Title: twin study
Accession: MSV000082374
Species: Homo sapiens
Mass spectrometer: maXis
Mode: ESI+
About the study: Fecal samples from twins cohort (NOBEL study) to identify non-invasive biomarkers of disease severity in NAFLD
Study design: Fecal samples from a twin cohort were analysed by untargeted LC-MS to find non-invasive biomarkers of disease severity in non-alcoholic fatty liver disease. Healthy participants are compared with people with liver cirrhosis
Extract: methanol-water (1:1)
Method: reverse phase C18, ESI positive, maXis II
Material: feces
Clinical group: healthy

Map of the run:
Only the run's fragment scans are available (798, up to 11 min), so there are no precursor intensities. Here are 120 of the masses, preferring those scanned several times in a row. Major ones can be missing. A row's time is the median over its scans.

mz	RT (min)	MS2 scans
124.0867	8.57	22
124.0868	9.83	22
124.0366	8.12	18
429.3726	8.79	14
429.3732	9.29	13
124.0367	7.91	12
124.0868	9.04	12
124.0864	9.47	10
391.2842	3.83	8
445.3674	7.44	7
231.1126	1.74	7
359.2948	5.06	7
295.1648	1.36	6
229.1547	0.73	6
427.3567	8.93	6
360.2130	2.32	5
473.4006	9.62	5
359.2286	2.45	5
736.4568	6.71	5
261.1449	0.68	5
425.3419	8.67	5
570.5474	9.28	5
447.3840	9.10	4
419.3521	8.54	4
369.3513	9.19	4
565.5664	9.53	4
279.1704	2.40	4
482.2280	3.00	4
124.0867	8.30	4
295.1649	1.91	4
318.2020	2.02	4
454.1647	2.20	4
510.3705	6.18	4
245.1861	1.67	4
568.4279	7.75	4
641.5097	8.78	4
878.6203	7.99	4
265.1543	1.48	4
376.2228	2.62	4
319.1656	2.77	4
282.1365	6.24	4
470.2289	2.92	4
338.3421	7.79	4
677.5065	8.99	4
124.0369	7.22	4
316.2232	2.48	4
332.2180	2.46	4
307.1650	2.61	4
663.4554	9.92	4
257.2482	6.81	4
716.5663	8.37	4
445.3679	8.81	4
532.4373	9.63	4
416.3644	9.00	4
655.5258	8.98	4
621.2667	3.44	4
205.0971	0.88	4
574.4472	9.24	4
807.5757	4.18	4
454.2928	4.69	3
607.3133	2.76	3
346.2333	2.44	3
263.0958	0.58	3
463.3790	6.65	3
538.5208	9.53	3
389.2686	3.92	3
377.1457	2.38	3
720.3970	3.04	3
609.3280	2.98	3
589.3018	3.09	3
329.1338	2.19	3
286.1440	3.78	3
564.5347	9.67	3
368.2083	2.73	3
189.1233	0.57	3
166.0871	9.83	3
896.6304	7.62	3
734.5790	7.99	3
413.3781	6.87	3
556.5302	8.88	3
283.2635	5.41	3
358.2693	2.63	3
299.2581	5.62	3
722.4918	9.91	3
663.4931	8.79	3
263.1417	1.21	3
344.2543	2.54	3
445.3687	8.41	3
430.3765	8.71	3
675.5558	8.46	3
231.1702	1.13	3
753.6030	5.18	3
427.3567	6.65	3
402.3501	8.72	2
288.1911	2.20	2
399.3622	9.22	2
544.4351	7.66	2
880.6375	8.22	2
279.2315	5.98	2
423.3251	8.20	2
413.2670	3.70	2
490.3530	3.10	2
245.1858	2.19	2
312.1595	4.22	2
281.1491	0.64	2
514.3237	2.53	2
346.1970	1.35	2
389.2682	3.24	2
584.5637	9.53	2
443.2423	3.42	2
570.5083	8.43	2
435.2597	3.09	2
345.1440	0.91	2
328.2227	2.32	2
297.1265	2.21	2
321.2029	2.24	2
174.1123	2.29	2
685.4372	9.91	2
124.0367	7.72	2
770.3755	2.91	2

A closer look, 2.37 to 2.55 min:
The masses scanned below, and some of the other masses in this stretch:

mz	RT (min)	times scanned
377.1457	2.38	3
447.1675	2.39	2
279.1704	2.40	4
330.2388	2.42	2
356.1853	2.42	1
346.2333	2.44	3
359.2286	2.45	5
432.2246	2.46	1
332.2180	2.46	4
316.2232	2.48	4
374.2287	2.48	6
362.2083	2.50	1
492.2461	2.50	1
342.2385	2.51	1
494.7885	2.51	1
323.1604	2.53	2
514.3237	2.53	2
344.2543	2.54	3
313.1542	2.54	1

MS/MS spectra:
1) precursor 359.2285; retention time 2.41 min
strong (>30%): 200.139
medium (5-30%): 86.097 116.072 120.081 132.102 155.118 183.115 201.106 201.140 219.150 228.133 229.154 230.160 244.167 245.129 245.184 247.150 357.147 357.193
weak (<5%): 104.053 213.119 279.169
Ion formula probably C16H31N4O5+. Confidence 0.55.
Annotated peaks: 245.129 = C14H17N2O2+; 229.154 = C11H21N2O3+; 219.150 = C13H19N2O+; 213.119 = C5H17N4O5+; 200.139 = C9H18N3O2+; 155.118 = C8H15N2O+; 132.102 = C6H14NO2+; 120.081 = C8H10N+; 86.097 = C5H12N+
Possible structures for C16H30N4O5 [M+H]+ (probability): Ile-Asn-Ile, CCC(C)C(N)C(=O)NC(CC(N)=O)C(=O)NC(C(=O)O)C(C)CC 7%; Asn-Ile-Ile, CCC(C)C(NC(=O)C(NC(=O)C(N)CC(N)=O)C(C)CC)C(=O)O 6%; Asn-Leu-Leu, CC(C)CC(NC(=O)C(CC(C)C)NC(=O)C(N)CC(N)=O)C(=O)O 5%; something else 82%

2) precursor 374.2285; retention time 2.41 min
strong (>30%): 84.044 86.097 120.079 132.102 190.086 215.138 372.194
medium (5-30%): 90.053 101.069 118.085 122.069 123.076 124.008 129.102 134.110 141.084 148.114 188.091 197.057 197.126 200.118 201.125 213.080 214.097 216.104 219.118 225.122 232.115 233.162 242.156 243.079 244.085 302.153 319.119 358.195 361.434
Ion formula probably C17H32N3O6+.

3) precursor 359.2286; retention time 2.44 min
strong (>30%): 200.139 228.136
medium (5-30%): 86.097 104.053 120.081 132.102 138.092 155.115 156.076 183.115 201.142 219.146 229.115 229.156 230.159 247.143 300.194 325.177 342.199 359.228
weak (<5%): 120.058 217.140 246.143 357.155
Tentatively Asn-Leu-Ile, CCC(C)C(NC(=O)C(CC(C)C)NC(=O)C(N)CC(N)=O)C(=O)O or a related isomer (C16H30N4O5, [M+H]+). Confidence 0.51. Class: Polypeptides.
Annotated peaks: 359.228 = C16H31N4O5+ precursor; 247.143 = C14H19N2O2+; 219.146 = C8H19N4O3+; 200.139 = C9H18N3O2+; 138.092 = C8H12NO+; 132.102 = C6H14NO2+; 120.081 = C8H10N+; 86.097 = C5H12N+

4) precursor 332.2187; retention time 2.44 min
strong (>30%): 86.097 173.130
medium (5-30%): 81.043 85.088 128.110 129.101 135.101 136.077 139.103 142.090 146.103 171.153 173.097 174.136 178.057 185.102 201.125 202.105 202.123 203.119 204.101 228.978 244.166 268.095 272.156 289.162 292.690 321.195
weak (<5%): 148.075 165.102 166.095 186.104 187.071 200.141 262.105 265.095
The ion is C15H30N3O5+. This scan alone may not settle the call.

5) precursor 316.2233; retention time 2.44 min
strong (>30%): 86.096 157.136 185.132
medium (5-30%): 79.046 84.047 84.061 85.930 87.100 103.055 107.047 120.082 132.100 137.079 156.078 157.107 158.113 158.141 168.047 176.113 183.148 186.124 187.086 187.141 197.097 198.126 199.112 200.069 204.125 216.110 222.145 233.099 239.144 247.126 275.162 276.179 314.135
Ion formula probably C15H30N3O4+. This scan alone may not settle the call.

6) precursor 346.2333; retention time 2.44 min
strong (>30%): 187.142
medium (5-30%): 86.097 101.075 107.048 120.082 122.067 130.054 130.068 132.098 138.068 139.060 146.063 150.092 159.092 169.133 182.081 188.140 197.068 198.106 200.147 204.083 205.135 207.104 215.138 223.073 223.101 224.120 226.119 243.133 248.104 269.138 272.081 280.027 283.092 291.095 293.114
Ion formula probably C16H32N3O5+.

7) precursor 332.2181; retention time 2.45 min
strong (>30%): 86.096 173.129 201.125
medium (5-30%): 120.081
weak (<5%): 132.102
Likely formula C15H29N3O5 ([M+H]+, ion C15H30N3O5+). Confidence 0.95. Class: Carboxylic acids and derivatives.
Annotated peaks: 201.125 = C12H15N3+•; 173.129 = C8H17N2O2+; 132.102 = C6H14NO2+; 120.081 = C8H10N+; 86.096 = C5H12N+
Possible structures for C15H29N3O5 [M+H]+ (probability): Ser-Ile-Ile, CCC(C)C(NC(=O)C(NC(=O)C(N)CO)C(C)CC)C(=O)O 16%; Ser-Ile-Leu, CCC(C)C(NC(=O)C(N)CO)C(=O)NC(CC(C)C)C(=O)O 10%; Ser-Leu-Leu, CC(C)CC(NC(=O)C(CC(C)C)NC(=O)C(N)CO)C(=O)O 4%; Ser-Leu-Ile, CCC(C)C(NC(=O)C(CC(C)C)NC(=O)C(N)CO)C(=O)O 4%; something else 66%

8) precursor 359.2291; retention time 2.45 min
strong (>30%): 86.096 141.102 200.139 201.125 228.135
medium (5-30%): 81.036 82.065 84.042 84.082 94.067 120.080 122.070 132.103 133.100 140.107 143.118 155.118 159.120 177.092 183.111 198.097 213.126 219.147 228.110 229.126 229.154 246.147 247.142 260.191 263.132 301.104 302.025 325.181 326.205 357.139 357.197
Tentatively Asn-Leu-Ile, CCC(C)C(NC(=O)C(CC(C)C)NC(=O)C(N)CC(N)=O)C(=O)O or a related isomer (C16H30N4O5, [M+H]+). Confidence 0.51. Class: Polypeptides. This scan alone may not settle the call.
Annotated peaks: 246.147 = C13H18N4O+•; 229.154 = C11H21N2O3+; 228.110 = C10H16N2O4+•; 213.126 = C13H15N3+•; 200.139 = C9H18N3O2+; 155.118 = C8H15N2O+; 143.118 = C7H15N2O+; 141.102 = C7H13N2O+; 140.107 = C8H14NO+; 132.103 = C6H14NO2+; 120.080 = C8H10N+; 86.096 = C5H12N+; 84.082 = C5H10N+; 82.065 = C5H8N+

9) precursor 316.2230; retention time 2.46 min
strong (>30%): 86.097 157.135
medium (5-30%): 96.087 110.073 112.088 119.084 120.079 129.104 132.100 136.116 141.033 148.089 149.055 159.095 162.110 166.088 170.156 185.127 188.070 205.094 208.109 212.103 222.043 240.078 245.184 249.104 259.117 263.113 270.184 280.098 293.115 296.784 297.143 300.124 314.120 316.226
Ion formula probably C15H30N3O4+. This scan alone may not settle the call.

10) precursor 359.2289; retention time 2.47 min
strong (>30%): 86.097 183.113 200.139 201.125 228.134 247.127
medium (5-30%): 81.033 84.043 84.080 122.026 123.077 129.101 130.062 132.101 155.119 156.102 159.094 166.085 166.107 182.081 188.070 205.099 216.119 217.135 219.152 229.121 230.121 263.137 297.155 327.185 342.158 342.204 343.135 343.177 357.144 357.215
Ion formula probably C16H31N4O5+. Confidence 0.77.
Annotated peaks: 297.155 = C13H21N4O4+; 229.121 = C13H15N3O+•; 228.134 = C10H18N3O3+; 200.139 = C9H18N3O2+; 188.070 = C11H10NO2+; 183.113 = C9H15N2O2+; 182.081 = C9H12NO3+; 166.107 = C6H16NO4+; 166.085 = C7H10N4O+•; 156.102 = C8H14NO2+; 86.097 = C5H12N+; 84.080 = C5H10N+; 81.033 = C5H5O+
Possible structures for C16H30N4O5 [M+H]+ (probability): Leu-Asn-Ile, CCC(C)C(NC(=O)C(CC(N)=O)NC(=O)C(N)CC(C)C)C(=O)O 15%; Leu-Asn-Leu, CC(C)CC(N)C(=O)NC(CC(N)=O)C(=O)NC(CC(C)C)C(=O)O 15%; Ile-Asn-Ile, CCC(C)C(N)C(=O)NC(CC(N)=O)C(=O)NC(C(=O)O)C(C)CC 13%; Ile-Asn-Leu, CCC(C)C(N)C(=O)NC(CC(N)=O)C(=O)NC(CC(C)C)C(=O)O 11%; something else 46%

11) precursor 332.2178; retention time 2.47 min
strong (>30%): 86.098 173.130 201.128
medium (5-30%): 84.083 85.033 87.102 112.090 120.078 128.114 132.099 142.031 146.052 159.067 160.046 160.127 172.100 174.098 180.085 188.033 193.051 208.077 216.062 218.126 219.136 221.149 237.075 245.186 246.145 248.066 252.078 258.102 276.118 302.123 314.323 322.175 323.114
Ion formula probably C15H30N3O5+.

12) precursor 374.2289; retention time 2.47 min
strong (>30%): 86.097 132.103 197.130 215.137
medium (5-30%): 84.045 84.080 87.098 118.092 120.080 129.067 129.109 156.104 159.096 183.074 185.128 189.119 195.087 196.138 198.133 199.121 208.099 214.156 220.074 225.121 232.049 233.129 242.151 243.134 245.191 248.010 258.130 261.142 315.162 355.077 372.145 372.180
Ion formula probably C17H32N3O6+. Confidence 0.54.
Annotated peaks: 243.134 = C11H19N2O4+; 214.156 = C10H20N3O2+; 185.128 = C9H17N2O2+; 132.103 = C6H14NO2+; 86.097 = C5H12N+; 84.080 = C5H10N+; 84.045 = C4H6NO+
Possible structures for C17H31N3O6 [M+H]+ (probability): Ile-Glu-Ile, CCC(C)C(N)C(=O)NC(CCC(=O)O)C(=O)NC(C(=O)O)C(C)CC 8%; Glu-Ile-Leu, CCC(C)C(NC(=O)C(N)CCC(=O)O)C(=O)NC(CC(C)C)C(=O)O 6%; Leu-Glu-Ile, CCC(C)C(NC(=O)C(CCC(=O)O)NC(=O)C(N)CC(C)C)C(=O)O 5%; Leu-Glu-Leu, CC(C)CC(N)C(=O)NC(CCC(=O)O)C(=O)NC(CC(C)C)C(=O)O 4%; something else 77%

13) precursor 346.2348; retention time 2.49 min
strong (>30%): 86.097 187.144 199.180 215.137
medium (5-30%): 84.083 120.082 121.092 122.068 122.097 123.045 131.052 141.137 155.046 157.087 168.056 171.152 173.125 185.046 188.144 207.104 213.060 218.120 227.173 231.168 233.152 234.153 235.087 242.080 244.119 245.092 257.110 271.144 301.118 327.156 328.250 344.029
Likely formula C16H31N3O5 ([M+H]+, ion C16H32N3O5+). Confidence 0.91. Class: Polypeptides. This scan alone may not settle the call.
Annotated peaks: 233.152 = C13H19N3O+•; 199.180 = C11H23N2O+; 188.144 = C13H18N+; 187.144 = C9H19N2O2+; 155.046 = C6H7N2O3+; 123.045 = C7H7O2+; 122.097 = C8H12N+; 86.097 = C5H12N+

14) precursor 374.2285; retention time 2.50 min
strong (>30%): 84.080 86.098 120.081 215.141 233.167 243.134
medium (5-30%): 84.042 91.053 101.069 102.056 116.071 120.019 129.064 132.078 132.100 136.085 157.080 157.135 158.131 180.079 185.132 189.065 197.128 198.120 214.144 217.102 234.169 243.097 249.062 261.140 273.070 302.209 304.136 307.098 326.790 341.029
Ion formula probably C17H32N3O6+.

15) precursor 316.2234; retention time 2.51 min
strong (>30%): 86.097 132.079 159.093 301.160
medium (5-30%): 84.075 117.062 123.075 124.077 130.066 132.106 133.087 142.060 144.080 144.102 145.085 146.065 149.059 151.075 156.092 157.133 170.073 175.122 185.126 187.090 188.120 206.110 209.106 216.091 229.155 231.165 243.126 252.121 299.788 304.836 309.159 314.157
Ion formula probably C15H30N3O4+. This scan alone may not settle the call.

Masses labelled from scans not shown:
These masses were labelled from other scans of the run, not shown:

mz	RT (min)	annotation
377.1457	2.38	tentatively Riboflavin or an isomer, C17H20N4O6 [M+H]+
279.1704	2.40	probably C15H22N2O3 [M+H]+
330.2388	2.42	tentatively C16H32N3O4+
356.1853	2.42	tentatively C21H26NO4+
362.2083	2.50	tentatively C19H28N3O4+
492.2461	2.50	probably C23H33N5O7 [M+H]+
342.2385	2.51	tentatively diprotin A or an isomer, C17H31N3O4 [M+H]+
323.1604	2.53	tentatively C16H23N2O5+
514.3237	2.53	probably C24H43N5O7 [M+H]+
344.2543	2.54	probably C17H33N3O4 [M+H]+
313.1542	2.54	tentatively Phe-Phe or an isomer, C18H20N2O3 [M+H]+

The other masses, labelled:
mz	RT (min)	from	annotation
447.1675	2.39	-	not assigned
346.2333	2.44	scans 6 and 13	probably C16H31N3O5 [M+H]+
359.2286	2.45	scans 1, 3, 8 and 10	tentatively Asn-Leu-Ile or an isomer, C16H30N4O5 [M+H]+
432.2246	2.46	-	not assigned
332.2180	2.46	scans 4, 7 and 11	probably C15H29N3O5 [M+H]+
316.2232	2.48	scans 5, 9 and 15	tentatively C15H30N3O4+
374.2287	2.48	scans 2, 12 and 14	tentatively C17H32N3O6+
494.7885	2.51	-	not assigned